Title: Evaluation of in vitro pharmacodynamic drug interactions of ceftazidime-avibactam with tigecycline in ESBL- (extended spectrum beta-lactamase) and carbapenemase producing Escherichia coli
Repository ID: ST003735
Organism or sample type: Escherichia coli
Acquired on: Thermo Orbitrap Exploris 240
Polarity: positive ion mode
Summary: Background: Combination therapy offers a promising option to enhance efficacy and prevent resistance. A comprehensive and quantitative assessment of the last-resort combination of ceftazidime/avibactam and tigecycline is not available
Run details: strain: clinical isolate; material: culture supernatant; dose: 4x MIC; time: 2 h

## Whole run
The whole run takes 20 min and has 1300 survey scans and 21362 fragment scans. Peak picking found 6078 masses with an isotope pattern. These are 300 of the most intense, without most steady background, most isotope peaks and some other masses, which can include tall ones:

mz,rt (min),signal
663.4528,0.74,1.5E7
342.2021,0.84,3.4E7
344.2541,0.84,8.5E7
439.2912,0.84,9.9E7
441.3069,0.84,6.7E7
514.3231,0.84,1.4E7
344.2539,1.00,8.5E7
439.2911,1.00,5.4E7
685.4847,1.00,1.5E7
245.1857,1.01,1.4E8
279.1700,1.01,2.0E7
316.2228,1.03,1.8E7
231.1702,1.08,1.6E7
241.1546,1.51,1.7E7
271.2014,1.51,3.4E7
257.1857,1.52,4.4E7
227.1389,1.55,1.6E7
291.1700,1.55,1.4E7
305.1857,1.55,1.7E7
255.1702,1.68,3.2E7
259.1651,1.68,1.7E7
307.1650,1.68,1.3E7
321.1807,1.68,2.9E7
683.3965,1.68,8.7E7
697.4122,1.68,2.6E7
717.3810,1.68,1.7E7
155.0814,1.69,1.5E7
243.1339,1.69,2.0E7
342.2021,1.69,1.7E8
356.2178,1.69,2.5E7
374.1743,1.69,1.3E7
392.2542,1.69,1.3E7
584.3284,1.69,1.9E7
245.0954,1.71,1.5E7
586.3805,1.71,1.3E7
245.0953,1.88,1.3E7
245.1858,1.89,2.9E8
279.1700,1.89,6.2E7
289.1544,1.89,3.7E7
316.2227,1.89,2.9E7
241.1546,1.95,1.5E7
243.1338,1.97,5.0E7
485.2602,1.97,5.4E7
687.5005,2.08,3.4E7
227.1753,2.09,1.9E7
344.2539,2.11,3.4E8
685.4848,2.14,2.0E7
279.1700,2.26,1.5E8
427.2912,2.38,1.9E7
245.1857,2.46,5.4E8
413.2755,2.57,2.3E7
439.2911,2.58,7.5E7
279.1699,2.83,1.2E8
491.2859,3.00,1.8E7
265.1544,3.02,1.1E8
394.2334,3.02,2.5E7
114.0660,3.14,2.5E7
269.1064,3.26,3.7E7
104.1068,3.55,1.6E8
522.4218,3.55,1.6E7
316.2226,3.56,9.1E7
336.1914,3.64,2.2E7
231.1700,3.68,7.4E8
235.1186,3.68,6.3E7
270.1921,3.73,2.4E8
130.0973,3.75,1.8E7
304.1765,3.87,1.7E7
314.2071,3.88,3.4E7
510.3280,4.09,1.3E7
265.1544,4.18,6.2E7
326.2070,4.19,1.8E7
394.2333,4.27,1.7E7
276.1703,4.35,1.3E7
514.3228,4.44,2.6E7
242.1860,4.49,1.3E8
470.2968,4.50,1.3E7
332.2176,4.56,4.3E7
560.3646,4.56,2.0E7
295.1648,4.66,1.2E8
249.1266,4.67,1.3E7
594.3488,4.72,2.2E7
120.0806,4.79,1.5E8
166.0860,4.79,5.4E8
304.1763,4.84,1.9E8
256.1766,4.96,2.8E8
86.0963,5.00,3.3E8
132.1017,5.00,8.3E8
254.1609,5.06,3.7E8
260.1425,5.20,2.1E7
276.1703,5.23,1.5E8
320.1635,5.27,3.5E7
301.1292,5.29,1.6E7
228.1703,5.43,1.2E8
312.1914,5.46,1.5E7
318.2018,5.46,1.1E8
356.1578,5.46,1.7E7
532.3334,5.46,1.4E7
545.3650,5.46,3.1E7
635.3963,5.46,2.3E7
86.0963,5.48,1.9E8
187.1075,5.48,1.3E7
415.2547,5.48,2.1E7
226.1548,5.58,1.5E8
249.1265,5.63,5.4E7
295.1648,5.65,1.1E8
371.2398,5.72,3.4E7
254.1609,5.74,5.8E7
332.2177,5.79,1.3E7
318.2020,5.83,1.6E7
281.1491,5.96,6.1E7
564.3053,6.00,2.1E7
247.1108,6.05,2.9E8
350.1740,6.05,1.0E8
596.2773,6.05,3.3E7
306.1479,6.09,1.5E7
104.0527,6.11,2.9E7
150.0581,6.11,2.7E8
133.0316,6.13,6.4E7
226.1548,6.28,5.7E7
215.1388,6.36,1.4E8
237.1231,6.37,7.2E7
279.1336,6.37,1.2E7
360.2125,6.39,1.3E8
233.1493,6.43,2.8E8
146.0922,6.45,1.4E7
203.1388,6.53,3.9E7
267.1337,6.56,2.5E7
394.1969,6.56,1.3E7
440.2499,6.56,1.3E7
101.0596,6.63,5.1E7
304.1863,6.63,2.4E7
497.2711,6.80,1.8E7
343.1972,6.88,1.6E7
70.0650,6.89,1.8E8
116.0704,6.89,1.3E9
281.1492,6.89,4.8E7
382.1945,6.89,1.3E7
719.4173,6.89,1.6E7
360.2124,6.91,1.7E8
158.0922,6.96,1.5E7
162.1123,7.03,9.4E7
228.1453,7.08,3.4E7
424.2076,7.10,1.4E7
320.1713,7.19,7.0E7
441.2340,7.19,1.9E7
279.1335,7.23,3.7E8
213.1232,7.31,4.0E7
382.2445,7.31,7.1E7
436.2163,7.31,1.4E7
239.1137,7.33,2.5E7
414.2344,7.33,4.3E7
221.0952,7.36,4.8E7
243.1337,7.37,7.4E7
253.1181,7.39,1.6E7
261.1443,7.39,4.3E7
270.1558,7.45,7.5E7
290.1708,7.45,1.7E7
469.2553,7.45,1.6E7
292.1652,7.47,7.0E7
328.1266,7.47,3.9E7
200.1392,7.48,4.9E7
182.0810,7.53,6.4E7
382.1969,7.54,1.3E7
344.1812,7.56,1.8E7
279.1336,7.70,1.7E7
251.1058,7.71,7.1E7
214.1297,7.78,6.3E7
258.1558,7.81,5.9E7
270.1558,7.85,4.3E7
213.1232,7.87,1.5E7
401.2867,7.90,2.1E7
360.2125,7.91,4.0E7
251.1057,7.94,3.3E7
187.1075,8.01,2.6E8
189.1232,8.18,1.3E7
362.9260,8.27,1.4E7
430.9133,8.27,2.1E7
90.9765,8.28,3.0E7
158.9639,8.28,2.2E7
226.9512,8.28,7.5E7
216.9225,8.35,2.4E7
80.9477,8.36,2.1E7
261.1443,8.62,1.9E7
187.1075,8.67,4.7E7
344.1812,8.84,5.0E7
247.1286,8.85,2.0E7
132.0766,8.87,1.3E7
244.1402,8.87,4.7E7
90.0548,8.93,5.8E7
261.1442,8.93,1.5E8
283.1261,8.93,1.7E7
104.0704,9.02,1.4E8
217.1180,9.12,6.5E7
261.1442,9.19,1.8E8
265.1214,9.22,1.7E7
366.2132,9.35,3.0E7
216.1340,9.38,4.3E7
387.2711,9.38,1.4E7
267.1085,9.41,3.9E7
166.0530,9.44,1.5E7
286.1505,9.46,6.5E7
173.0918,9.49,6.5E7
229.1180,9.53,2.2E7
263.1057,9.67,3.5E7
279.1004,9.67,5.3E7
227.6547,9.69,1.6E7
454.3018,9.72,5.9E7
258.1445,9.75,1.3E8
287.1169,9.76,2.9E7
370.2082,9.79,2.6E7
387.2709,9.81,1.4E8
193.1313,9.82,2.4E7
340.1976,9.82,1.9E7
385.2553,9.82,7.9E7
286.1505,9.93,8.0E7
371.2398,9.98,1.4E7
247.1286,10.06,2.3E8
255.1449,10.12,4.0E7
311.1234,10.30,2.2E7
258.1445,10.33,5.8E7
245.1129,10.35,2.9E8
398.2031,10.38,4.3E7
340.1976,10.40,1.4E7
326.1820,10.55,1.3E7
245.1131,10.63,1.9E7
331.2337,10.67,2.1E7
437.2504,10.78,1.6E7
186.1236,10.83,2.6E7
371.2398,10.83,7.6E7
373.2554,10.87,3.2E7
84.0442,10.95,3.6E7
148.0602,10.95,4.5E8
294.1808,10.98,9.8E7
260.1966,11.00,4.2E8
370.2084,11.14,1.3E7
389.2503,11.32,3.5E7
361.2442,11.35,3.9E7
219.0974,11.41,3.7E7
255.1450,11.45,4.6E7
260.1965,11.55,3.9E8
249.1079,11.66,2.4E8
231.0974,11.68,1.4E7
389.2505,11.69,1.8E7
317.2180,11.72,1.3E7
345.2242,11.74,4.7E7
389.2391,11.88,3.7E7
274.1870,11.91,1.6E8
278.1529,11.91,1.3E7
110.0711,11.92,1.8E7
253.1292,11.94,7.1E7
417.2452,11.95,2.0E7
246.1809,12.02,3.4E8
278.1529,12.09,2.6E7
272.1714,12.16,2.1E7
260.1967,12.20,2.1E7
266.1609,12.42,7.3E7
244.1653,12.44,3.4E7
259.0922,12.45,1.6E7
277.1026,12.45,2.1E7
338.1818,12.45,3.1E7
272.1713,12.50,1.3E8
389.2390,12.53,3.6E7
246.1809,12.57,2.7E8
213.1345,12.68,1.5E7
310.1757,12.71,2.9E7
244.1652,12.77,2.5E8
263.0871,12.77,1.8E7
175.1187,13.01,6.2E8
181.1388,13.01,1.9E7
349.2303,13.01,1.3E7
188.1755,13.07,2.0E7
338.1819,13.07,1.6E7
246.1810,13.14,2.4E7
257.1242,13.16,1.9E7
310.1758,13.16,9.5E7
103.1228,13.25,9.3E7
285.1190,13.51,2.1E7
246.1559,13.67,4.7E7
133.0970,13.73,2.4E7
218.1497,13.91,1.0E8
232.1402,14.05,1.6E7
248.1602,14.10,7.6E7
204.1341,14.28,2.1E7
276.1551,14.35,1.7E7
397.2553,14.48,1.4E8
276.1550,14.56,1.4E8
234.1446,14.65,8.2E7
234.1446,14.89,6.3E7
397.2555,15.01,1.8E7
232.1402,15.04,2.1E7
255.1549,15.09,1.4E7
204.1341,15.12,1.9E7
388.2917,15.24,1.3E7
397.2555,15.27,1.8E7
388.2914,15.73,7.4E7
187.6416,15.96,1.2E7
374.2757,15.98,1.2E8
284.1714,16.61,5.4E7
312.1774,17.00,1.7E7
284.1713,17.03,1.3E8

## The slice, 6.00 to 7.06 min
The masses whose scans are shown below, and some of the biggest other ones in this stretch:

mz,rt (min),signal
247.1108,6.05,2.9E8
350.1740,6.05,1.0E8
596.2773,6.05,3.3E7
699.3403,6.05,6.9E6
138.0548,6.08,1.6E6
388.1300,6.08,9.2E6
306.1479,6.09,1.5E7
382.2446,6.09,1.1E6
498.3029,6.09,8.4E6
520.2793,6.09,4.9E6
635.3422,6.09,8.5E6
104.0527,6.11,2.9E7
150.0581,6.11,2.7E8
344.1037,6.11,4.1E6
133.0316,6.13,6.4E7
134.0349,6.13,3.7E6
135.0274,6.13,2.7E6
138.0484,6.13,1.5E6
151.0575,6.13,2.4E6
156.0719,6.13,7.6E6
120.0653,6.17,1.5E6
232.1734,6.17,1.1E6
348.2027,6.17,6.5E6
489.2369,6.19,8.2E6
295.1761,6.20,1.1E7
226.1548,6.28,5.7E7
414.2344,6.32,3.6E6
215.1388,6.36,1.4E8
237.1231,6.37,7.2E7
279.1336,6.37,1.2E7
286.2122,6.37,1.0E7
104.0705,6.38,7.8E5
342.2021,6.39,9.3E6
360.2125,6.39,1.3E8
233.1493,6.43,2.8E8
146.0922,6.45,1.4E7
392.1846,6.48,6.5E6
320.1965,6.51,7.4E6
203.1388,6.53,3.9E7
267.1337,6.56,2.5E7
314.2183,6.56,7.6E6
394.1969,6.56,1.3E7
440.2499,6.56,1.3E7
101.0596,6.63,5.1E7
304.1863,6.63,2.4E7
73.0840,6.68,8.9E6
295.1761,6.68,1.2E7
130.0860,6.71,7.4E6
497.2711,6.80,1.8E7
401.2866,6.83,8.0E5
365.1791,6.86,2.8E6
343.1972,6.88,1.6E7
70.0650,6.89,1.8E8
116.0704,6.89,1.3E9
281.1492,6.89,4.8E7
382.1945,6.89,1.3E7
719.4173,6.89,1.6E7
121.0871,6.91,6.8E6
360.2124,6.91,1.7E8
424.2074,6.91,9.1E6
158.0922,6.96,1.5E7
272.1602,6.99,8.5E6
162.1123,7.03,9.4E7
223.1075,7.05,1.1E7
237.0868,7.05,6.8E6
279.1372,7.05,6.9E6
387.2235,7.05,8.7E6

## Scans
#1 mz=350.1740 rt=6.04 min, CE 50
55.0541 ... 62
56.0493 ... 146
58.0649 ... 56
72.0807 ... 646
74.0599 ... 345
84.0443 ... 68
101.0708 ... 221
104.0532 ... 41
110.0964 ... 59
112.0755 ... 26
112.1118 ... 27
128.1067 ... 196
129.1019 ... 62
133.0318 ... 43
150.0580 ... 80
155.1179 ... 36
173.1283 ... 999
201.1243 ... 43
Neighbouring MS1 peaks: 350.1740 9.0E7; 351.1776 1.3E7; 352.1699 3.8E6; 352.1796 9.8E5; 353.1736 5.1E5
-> Tentatively Thr-Val-Met, CSCCC(NC(=O)C(NC(=O)C(N)C(C)O)C(C)C)C(=O)O or a related isomer (C14H27N3O5S, [M+H]+). Class: Carboxylic acids and derivatives.
Fragment ions: 55.0541 C4H7+; 56.0493 C3H6N+; 58.0649 C3H8N+; 72.0807 C4H10N+; 74.0599 C3H8NO+; 84.0443 C4H6NO+; 101.0708 C4H9N2O+; 104.0532 C4H10NS+; 110.0964 C7H12N+; 128.1067 C7H14NO+; 129.1019 C6H13N2O+; 133.0318 C5H9O2S+; 150.0580 C5H12NO2S+; 173.1283 C8H17N2O2+ (C6H11NO3S lost)

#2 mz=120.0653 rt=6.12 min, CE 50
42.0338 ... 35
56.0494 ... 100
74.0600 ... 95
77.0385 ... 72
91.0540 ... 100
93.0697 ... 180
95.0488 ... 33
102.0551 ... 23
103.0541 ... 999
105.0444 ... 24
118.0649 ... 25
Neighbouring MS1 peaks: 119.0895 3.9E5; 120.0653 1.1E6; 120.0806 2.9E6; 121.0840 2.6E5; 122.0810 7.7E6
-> The ion is C4H10NO3+. The spectrum may be mixed.

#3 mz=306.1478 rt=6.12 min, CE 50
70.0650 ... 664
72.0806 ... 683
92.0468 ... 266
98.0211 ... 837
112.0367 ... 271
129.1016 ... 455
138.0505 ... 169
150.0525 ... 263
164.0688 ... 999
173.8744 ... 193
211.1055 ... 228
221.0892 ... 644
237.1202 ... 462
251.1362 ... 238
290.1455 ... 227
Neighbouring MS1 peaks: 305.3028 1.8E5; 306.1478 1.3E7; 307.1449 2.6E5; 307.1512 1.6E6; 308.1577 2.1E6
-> The ion is C12H24N3O4S+. This scan alone may not settle the call. Much of the strong signal is not assigned to this ion.

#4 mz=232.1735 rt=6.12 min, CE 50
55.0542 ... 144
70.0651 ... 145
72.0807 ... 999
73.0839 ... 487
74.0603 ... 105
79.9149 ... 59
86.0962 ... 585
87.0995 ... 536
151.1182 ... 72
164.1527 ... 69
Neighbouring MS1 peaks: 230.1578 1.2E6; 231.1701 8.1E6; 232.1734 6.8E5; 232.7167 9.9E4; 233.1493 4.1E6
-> Tentatively ValylIsoleucine, CCC(C)C(NC(=O)C(N)C(C)C)C(=O)O or a related isomer (C11H22N2O3, [M+H]+). Class: Carboxylic acids and derivatives. What was isolated is the M+1 isotope of that ion.

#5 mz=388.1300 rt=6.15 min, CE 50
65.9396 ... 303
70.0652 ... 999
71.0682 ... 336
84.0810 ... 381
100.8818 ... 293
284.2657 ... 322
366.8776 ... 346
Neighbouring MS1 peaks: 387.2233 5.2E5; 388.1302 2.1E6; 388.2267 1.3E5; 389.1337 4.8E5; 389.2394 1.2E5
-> Appears at about the same time as scan 1, and the two masses fit one molecule, C14H27N3O5S, as [M+H]+ there and [M+K]+ here. So this ion is probably C14H27KN3O5S+.

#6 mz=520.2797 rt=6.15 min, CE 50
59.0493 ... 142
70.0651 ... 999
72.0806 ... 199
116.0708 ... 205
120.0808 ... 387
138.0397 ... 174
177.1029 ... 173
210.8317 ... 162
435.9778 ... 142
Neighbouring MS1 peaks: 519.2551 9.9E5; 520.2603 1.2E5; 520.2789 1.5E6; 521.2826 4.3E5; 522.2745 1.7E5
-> Small ions: 120.0808 C8H10N+, 116.0708 C5H10NO2+, 72.0806 C4H10N+, 70.0651 C4H8N+, 59.0493 C3H7O+. Tentative formulas, best first: C30H38N3O5+, score 0.43. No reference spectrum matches.

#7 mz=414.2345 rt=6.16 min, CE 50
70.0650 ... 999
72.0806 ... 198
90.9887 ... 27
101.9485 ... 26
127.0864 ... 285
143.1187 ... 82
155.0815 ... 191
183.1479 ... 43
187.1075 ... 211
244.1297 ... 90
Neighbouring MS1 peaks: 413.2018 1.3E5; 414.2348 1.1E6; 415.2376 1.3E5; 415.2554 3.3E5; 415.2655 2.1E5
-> Tentatively CC(N)C(=O)NC(C(=O)NCC(=O)N1CCCC1C(=O)NC(C)C(=O)O)C(C)C or a related isomer (C18H31N5O6, [M+H]+). Class: Polypeptides.
Possible structures for C18H31N5O6 [M+H]+ (probability): CC(N)C(=O)NC(C(=O)NCC(=O)N1CCCC1C(=O)NC(C)C(=O)O)C(C)C (0.39); CC(NC(=O)C1CCCN1C(=O)CNC(=O)C(C)NC(=O)C(N)C(C)C)C(=O)O (in silico) (0.03); something else (0.58)
Fragment ions: 70.0650 C4H8N+; 72.0806 C4H10N+; 127.0864 C6H11N2O+; 143.1187 C7H15N2O+; 155.0815 C7H11N2O2+; 187.1075 C8H15N2O3+; 244.1297 C10H18N3O4+ (C8H14N2O2 lost)

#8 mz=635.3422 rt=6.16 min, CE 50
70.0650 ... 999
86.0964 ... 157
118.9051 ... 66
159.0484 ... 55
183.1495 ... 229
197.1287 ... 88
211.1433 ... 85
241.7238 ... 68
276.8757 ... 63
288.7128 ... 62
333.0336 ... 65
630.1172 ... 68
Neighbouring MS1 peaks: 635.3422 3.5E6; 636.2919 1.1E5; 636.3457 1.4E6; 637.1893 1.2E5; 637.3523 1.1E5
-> Small ions: 86.0964 C5H12N+, 70.0650 C4H8N+. No formula scored well. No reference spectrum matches.

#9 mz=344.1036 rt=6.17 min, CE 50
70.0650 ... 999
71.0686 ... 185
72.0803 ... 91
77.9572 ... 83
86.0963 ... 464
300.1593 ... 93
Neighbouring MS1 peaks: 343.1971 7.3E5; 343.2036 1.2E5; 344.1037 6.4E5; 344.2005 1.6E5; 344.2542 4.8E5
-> Best ion formula, uncertain: C12H23KN3O4S+. This ion alone may not settle the call.
Fragment ions: 70.0650 C4H8N+; 72.0803 C4H10N+; 86.0963 C5H12N+

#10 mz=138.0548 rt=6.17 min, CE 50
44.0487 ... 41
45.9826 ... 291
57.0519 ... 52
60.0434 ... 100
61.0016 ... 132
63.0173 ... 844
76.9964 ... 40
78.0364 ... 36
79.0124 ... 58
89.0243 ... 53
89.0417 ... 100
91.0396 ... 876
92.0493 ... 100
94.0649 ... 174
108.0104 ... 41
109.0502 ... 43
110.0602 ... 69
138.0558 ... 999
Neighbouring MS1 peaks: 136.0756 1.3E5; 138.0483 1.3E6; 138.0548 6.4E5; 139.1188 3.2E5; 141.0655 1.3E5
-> The ion is C7H8NO2+. Much of the strong signal is not assigned to this ion. The spectrum may be mixed.

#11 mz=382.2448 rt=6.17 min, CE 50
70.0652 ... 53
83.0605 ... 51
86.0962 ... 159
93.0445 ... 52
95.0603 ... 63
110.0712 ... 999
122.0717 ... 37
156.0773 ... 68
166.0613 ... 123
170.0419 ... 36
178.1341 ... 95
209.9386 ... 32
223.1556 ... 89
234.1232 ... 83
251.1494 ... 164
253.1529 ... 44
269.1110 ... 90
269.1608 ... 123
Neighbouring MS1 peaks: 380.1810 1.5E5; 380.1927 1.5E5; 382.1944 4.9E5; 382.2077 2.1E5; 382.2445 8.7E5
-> Likely formula C18H31N5O4 ([M+H]+, ion C18H32N5O4+).
Possible structures for C18H31N5O4 [M+H]+ (probability): CC(C)CC(N)C(=O)NC(Cc1cnc[nH]1)C(=O)NC(CC(C)C)C(=O)O (0.15); CCC(C)C(NC(=O)C(Cc1cnc[nH]1)NC(=O)C(N)CC(C)C)C(=O)O (0.09); CCC(C)C(N)C(=O)NC(Cc1cnc[nH]1)C(=O)NC(CC(C)C)C(=O)O (0.05); CCC(C)C(N)C(=O)NC(Cc1cnc[nH]1)C(=O)NC(C(=O)O)C(C)CC (0.04); something else (0.67)
Fragment ions: 70.0652 C4H8N+; 83.0605 C4H7N2+; 86.0962 C5H12N+; 93.0445 C5H5N2+; 95.0603 C5H7N2+; 110.0712 C5H8N3+; 156.0773 C6H10N3O2+; 166.0613 C7H8N3O2+; 178.1341 C10H16N3+; 223.1556 C11H19N4O+ (C7H13NO3 lost); 234.1232 C12H16N3O2+ (C6H16N2O2 lost); 251.1494 C12H19N4O2+ (C6H13NO2 lost); 269.1608 C12H21N4O3+ (C6H11NO lost)

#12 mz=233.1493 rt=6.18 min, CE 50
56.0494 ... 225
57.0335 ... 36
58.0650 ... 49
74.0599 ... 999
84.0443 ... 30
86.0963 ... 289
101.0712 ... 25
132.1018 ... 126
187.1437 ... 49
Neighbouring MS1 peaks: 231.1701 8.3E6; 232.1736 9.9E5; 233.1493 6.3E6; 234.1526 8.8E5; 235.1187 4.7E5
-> Likely formula C10H20N2O4 ([M+H]+, ion C10H21N2O4+).
Fragment ions: 56.0494 C3H6N+ (C7H15NO4 lost); 58.0650 C3H8N+ (C7H13NO4 lost); 74.0599 C3H8NO+ (C7H13NO3 lost); 86.0963 C5H12N+ (C5H9NO4 lost); 132.1018 C6H14NO2+ (C4H7NO2 lost); 187.1437 C9H19N2O2+ (CH2O2 lost)

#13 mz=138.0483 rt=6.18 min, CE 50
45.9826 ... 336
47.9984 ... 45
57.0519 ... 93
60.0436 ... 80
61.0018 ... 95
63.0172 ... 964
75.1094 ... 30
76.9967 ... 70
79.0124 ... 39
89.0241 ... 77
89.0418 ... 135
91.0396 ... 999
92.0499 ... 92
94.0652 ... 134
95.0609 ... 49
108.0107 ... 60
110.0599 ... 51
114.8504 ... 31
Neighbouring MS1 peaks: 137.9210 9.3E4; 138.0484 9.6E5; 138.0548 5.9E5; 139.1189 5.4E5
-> Losses from the precursor: C2H5NO2 to 63.0172. No formula scored well. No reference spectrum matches.

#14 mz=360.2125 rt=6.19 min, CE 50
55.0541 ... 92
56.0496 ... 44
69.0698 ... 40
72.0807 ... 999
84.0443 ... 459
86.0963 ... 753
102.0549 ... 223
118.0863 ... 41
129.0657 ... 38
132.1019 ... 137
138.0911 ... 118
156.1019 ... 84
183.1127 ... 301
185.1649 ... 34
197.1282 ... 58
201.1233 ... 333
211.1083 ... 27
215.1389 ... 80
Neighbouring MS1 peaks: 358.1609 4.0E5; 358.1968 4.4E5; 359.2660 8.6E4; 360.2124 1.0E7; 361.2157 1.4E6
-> Tentatively Glu-Val-Leu, CC(C)CC(NC(=O)C(NC(=O)C(N)CCC(=O)O)C(C)C)C(=O)O or a related isomer (C16H29N3O6, [M+H]+). Class: Polypeptides.
Fragment ions: 55.0541 C4H7+; 56.0496 C3H6N+; 72.0807 C4H10N+; 84.0443 C4H6NO+; 86.0963 C5H12N+; 102.0549 C4H8NO2+; 118.0863 C5H12NO2+; 132.1019 C6H14NO2+; 138.0911 C8H12NO+; 156.1019 C8H14NO2+; 183.1127 C9H15N2O2+ (C7H15NO4 lost); 197.1282 C10H17N2O2+ (C6H13NO4 lost); 201.1233 C9H17N2O3+ (C7H13NO3 lost); 215.1389 C10H19N2O3+ (C6H11NO3 lost)

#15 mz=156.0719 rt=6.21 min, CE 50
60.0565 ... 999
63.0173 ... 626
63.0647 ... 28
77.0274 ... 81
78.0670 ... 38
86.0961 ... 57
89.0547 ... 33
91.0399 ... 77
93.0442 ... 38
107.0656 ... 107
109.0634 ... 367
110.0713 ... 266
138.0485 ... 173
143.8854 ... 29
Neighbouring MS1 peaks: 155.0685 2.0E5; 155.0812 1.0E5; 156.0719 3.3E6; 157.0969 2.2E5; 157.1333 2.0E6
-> No formula scored well. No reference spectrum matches.

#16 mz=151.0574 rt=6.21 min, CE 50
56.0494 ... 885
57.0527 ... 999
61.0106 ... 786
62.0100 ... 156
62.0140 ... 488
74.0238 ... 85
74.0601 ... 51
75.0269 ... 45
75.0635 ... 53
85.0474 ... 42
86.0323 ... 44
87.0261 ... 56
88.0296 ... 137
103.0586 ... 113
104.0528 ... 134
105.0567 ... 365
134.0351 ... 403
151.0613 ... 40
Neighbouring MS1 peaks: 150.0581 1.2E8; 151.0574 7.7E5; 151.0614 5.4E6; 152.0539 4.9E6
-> Small ions: 74.0601 C3H8NO+, 74.0238 C2H4NO2+, 56.0494 C3H6N+. No formula scored well. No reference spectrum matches. The spectrum may be mixed.

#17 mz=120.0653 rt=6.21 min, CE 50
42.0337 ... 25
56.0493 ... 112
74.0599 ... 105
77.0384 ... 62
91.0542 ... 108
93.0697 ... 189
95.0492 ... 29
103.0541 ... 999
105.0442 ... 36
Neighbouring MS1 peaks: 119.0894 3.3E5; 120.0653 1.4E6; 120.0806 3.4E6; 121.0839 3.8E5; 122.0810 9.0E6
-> The ion is C4H10NO3+. The spectrum may be mixed.

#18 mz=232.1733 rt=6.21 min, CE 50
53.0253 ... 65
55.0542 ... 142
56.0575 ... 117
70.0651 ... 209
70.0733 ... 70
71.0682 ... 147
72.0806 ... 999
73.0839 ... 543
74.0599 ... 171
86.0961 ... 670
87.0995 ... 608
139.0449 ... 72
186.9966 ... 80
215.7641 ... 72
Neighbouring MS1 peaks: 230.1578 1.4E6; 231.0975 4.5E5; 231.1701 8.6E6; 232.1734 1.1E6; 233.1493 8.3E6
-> Tentatively ValylIsoleucine, CCC(C)C(NC(=O)C(N)C(C)C)C(=O)O or a related isomer (C11H22N2O3, [M+H]+). What was isolated is the M+1 isotope of that ion.

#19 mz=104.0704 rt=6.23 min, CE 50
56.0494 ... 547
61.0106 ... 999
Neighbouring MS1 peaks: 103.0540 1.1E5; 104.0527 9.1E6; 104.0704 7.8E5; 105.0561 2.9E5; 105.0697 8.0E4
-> Likely formula C4H9NO2 ([M+H]+, ion C4H10NO2+). Much of the strong signal is not assigned to this ion. The spectrum may be mixed.

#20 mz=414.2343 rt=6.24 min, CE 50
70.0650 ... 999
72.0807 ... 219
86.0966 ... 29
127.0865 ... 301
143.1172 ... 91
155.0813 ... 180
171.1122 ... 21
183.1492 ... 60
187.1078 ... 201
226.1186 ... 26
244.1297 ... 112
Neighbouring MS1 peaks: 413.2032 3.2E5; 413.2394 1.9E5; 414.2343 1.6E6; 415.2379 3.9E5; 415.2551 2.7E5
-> Tentatively CC(N)C(=O)NC(C(=O)NCC(=O)N1CCCC1C(=O)NC(C)C(=O)O)C(C)C or a related isomer (C18H31N5O6, [M+H]+). Class: Polypeptides.
Possible structures for C18H31N5O6 [M+H]+ (probability): CC(N)C(=O)NC(C(=O)NCC(=O)N1CCCC1C(=O)NC(C)C(=O)O)C(C)C (0.39); CC(NC(=O)C1CCCN1C(=O)CNC(=O)C(C)NC(=O)C(N)C(C)C)C(=O)O (in silico) (0.03); something else (0.58)
Fragment ions: 70.0650 C4H8N+; 72.0807 C4H10N+; 127.0865 C6H11N2O+; 143.1172 C7H15N2O+; 155.0813 C7H11N2O2+; 183.1492 C10H19N2O+; 187.1078 C8H15N2O3+; 244.1297 C10H18N3O4+ (C8H14N2O2 lost)

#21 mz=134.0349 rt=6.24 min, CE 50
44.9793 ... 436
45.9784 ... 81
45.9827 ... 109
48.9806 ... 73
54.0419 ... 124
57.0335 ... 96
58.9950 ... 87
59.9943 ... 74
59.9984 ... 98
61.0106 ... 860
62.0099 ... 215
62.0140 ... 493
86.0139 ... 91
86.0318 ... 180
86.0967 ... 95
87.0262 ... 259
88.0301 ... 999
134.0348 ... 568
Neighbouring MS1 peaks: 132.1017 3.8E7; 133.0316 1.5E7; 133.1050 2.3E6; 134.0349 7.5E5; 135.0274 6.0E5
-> The ion is C5H9O2S+. What was isolated is the M+1 isotope of that ion.

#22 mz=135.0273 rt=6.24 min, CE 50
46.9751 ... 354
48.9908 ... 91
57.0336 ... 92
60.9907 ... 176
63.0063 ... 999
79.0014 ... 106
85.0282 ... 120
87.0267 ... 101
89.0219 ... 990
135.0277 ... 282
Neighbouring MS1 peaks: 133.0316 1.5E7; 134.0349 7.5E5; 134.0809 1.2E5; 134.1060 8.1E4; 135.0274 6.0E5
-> Losses from the precursor: CH2O2 to 89.0219. Small ions: 85.0282 C4H5O2+, 57.0336 C3H5O+. No formula scored well. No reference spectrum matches.

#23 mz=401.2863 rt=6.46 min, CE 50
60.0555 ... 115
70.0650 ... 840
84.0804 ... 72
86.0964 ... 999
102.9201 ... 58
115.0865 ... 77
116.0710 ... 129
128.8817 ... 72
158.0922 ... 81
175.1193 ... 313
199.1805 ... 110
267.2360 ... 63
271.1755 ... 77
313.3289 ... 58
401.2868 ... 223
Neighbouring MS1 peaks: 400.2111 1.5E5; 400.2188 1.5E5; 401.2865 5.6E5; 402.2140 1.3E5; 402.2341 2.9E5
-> [M+H]+ of C18H36N6O4; probably isoleucylleucylarginine, CCC(C)C(N)C(=O)NC(CC(C)C)C(=O)NC(CCCN=C(N)N)C(=O)O or a near isomer. Class: Polypeptides.
Fragment ions: 70.0650 C4H8N+; 84.0804 C5H10N+; 86.0964 C5H12N+; 115.0865 C5H11N2O+; 116.0710 C5H10NO2+; 158.0922 C6H12N3O2+; 175.1193 C6H15N4O2+; 199.1805 C11H23N2O+; 271.1755 C12H23N4O3+ (C6H14N2O lost); 401.2868 C18H37N6O4+ precursor

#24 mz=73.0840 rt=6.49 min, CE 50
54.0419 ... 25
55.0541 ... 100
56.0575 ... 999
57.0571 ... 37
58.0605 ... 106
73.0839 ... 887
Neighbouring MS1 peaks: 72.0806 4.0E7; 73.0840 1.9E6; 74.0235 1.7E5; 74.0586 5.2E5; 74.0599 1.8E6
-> The ion is C4H10N+. What was isolated is the M+1 isotope of that ion.

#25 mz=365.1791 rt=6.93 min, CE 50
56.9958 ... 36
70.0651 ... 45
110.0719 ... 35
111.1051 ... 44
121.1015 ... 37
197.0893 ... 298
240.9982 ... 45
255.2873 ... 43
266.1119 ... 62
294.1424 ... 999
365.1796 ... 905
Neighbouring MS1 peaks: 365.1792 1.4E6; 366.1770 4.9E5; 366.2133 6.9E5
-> Likely formula C15H26N4O5 ([M+Na]+, ion C15H26N4NaO5+). Class: Polypeptides.
Possible structures for C15H26N4O5 [M+Na]+ (probability): CC(NC(=O)C1CCCN1C(=O)CNC(=O)C(N)C(C)C)C(=O)O (in silico) (0.22); something else (0.78)
Fragment ions: 70.0651 C4H8N+; 197.0893 C7H14N2NaO3+ (C8H12N2O2 lost); 294.1424 C12H21N3NaO4+ (C3H5NO lost); 365.1796 C15H26N4NaO5+ precursor

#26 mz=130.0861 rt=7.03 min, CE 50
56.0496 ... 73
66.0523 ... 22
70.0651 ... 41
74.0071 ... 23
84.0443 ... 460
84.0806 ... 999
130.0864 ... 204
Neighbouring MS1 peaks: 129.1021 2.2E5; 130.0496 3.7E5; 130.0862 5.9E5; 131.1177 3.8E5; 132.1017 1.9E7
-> The ion is C6H12NO2+. May be an in-source fragment.
Fragment ions: 56.0496 C3H6N+ (C3H6O2 lost); 70.0651 C4H8N+ (C2H4O2 lost); 84.0443 C4H6NO+ (C2H6O lost); 84.0806 C5H10N+ (CH2O2 lost); 130.0864 C6H12NO2+ precursor

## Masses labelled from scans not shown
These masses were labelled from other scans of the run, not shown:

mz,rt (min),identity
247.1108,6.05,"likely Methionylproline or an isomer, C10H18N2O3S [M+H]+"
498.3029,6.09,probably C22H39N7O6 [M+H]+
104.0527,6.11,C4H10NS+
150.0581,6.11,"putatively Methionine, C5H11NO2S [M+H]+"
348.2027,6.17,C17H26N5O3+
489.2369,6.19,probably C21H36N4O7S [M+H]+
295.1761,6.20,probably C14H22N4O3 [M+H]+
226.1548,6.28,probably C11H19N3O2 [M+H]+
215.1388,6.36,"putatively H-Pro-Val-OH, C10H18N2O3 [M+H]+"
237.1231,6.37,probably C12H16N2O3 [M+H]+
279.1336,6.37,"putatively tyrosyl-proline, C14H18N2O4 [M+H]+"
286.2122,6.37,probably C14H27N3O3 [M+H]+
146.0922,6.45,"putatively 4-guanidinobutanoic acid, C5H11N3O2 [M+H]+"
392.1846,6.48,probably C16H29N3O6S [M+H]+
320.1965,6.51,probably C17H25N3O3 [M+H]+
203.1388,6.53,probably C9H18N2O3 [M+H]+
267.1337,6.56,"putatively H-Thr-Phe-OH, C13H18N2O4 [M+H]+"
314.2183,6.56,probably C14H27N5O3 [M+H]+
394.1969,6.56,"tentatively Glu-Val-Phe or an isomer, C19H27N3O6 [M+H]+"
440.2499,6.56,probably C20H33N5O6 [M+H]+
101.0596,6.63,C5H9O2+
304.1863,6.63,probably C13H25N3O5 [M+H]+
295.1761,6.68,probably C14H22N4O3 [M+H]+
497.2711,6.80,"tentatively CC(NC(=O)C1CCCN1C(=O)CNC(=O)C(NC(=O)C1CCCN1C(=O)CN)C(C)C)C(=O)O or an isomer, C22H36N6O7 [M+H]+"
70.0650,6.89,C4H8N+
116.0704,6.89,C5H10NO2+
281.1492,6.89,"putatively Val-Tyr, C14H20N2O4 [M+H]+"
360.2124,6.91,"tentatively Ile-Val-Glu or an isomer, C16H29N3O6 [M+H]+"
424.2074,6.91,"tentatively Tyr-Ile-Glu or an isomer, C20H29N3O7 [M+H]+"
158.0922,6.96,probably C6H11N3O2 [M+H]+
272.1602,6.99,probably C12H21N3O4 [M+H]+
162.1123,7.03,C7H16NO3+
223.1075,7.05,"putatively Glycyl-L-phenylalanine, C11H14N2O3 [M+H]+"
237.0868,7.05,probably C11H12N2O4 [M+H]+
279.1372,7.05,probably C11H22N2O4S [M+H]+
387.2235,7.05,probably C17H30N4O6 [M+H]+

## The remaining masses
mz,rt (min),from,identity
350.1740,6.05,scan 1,"tentatively Thr-Val-Met or an isomer, C14H27N3O5S [M+H]+"
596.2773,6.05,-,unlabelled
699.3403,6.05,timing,probably [2M+H]+ of the molecule that gives 350.1740 (tentatively Thr-Val-Met or an isomer)
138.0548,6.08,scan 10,probably C7H8NO2+ (the spectrum may be mixed)
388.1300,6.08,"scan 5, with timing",probably [M+K]+ of the molecule that gives 350.1740 (tentatively Thr-Val-Met or an isomer)
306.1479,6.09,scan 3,probably C12H24N3O4S+ (the spectrum may be mixed)
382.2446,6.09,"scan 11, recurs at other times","probably C18H31N5O4 [M+H]+ (perhaps background, or a peak's tail)"
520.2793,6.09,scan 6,unlabelled
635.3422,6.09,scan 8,unlabelled
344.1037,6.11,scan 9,tentatively C12H23KN3O4S+
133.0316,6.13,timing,probably [M+H-NH3]+ of the molecule that gives 150.0581 (putatively Methionine)
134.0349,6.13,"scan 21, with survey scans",probably an isotope peak of 133.0316
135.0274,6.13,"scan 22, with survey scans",probably an isotope peak of 133.0316
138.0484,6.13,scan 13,unlabelled
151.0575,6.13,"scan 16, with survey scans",probably an isotope peak of 150.0581
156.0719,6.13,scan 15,unlabelled
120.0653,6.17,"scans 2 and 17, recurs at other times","probably C4H10NO3+ (the spectrum may be mixed) (perhaps background, or a peak's tail)"
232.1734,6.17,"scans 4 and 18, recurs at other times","perhaps an isotope peak of C11H23N2O3+ (perhaps background, or a peak's tail)"
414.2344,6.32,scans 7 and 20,"tentatively CC(N)C(=O)NC(C(=O)NCC(=O)N1CCCC1C(=O)NC(C)C(=O)O)C(C)C or an isomer, C18H31N5O6 [M+H]+"
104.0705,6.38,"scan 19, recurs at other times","probably C4H9NO2 [M+H]+ (the spectrum may be mixed) (perhaps background, or a peak's tail)"
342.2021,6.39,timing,probably [M+H-H2O]+ of the molecule that gives 360.2125 (tentatively Glu-Val-Leu or an isomer)
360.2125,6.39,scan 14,"tentatively Glu-Val-Leu or an isomer, C16H29N3O6 [M+H]+"
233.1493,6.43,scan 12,probably C10H20N2O4 [M+H]+
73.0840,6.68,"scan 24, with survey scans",probably an isotope peak of 72.0806
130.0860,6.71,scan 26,C6H12NO2+
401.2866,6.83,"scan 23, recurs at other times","likely isoleucylleucylarginine or an isomer, C18H36N6O4 [M+H]+ (perhaps background, or a peak's tail)"
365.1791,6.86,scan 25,probably C15H26N4O5 [M+Na]+
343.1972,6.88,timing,probably [M+H]+ of the molecule that gives 365.1791 (C15H26N4O5)
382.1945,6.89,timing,probably [M+Na]+ of the molecule that gives 360.2124 (tentatively Ile-Val-Glu or an isomer)
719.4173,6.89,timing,probably [2M+H]+ of the molecule that gives 360.2124 (tentatively Ile-Val-Glu or an isomer)
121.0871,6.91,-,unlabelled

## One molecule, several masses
- At 6.05 min, 3 masses probably come from one molecule, tentatively Thr-Val-Met or an isomer (C14H27N3O5S): 350.1740 [M+H]+, 388.1300 [M+K]+ and 699.3403 [2M+H]+.
- At 6.11 min, 2 masses probably come from one molecule, putatively Methionine (C5H11NO2S): 150.0581 [M+H]+ and 133.0316 [M+H-NH3]+.
- At 6.39 min, 2 masses probably come from one molecule, tentatively Glu-Val-Leu or an isomer (C16H29N3O6): 360.2125 [M+H]+ and 342.2021 [M+H-H2O]+.
- At 6.86 min, 2 masses probably come from one molecule, C15H26N4O5: 365.1791 [M+Na]+ and 343.1972 [M+H]+.
- At 6.91 min, 3 masses probably come from one molecule, tentatively Ile-Val-Glu or an isomer (C16H29N3O6): 360.2124 [M+H]+, 382.1945 [M+Na]+ and 719.4173 [2M+H]+.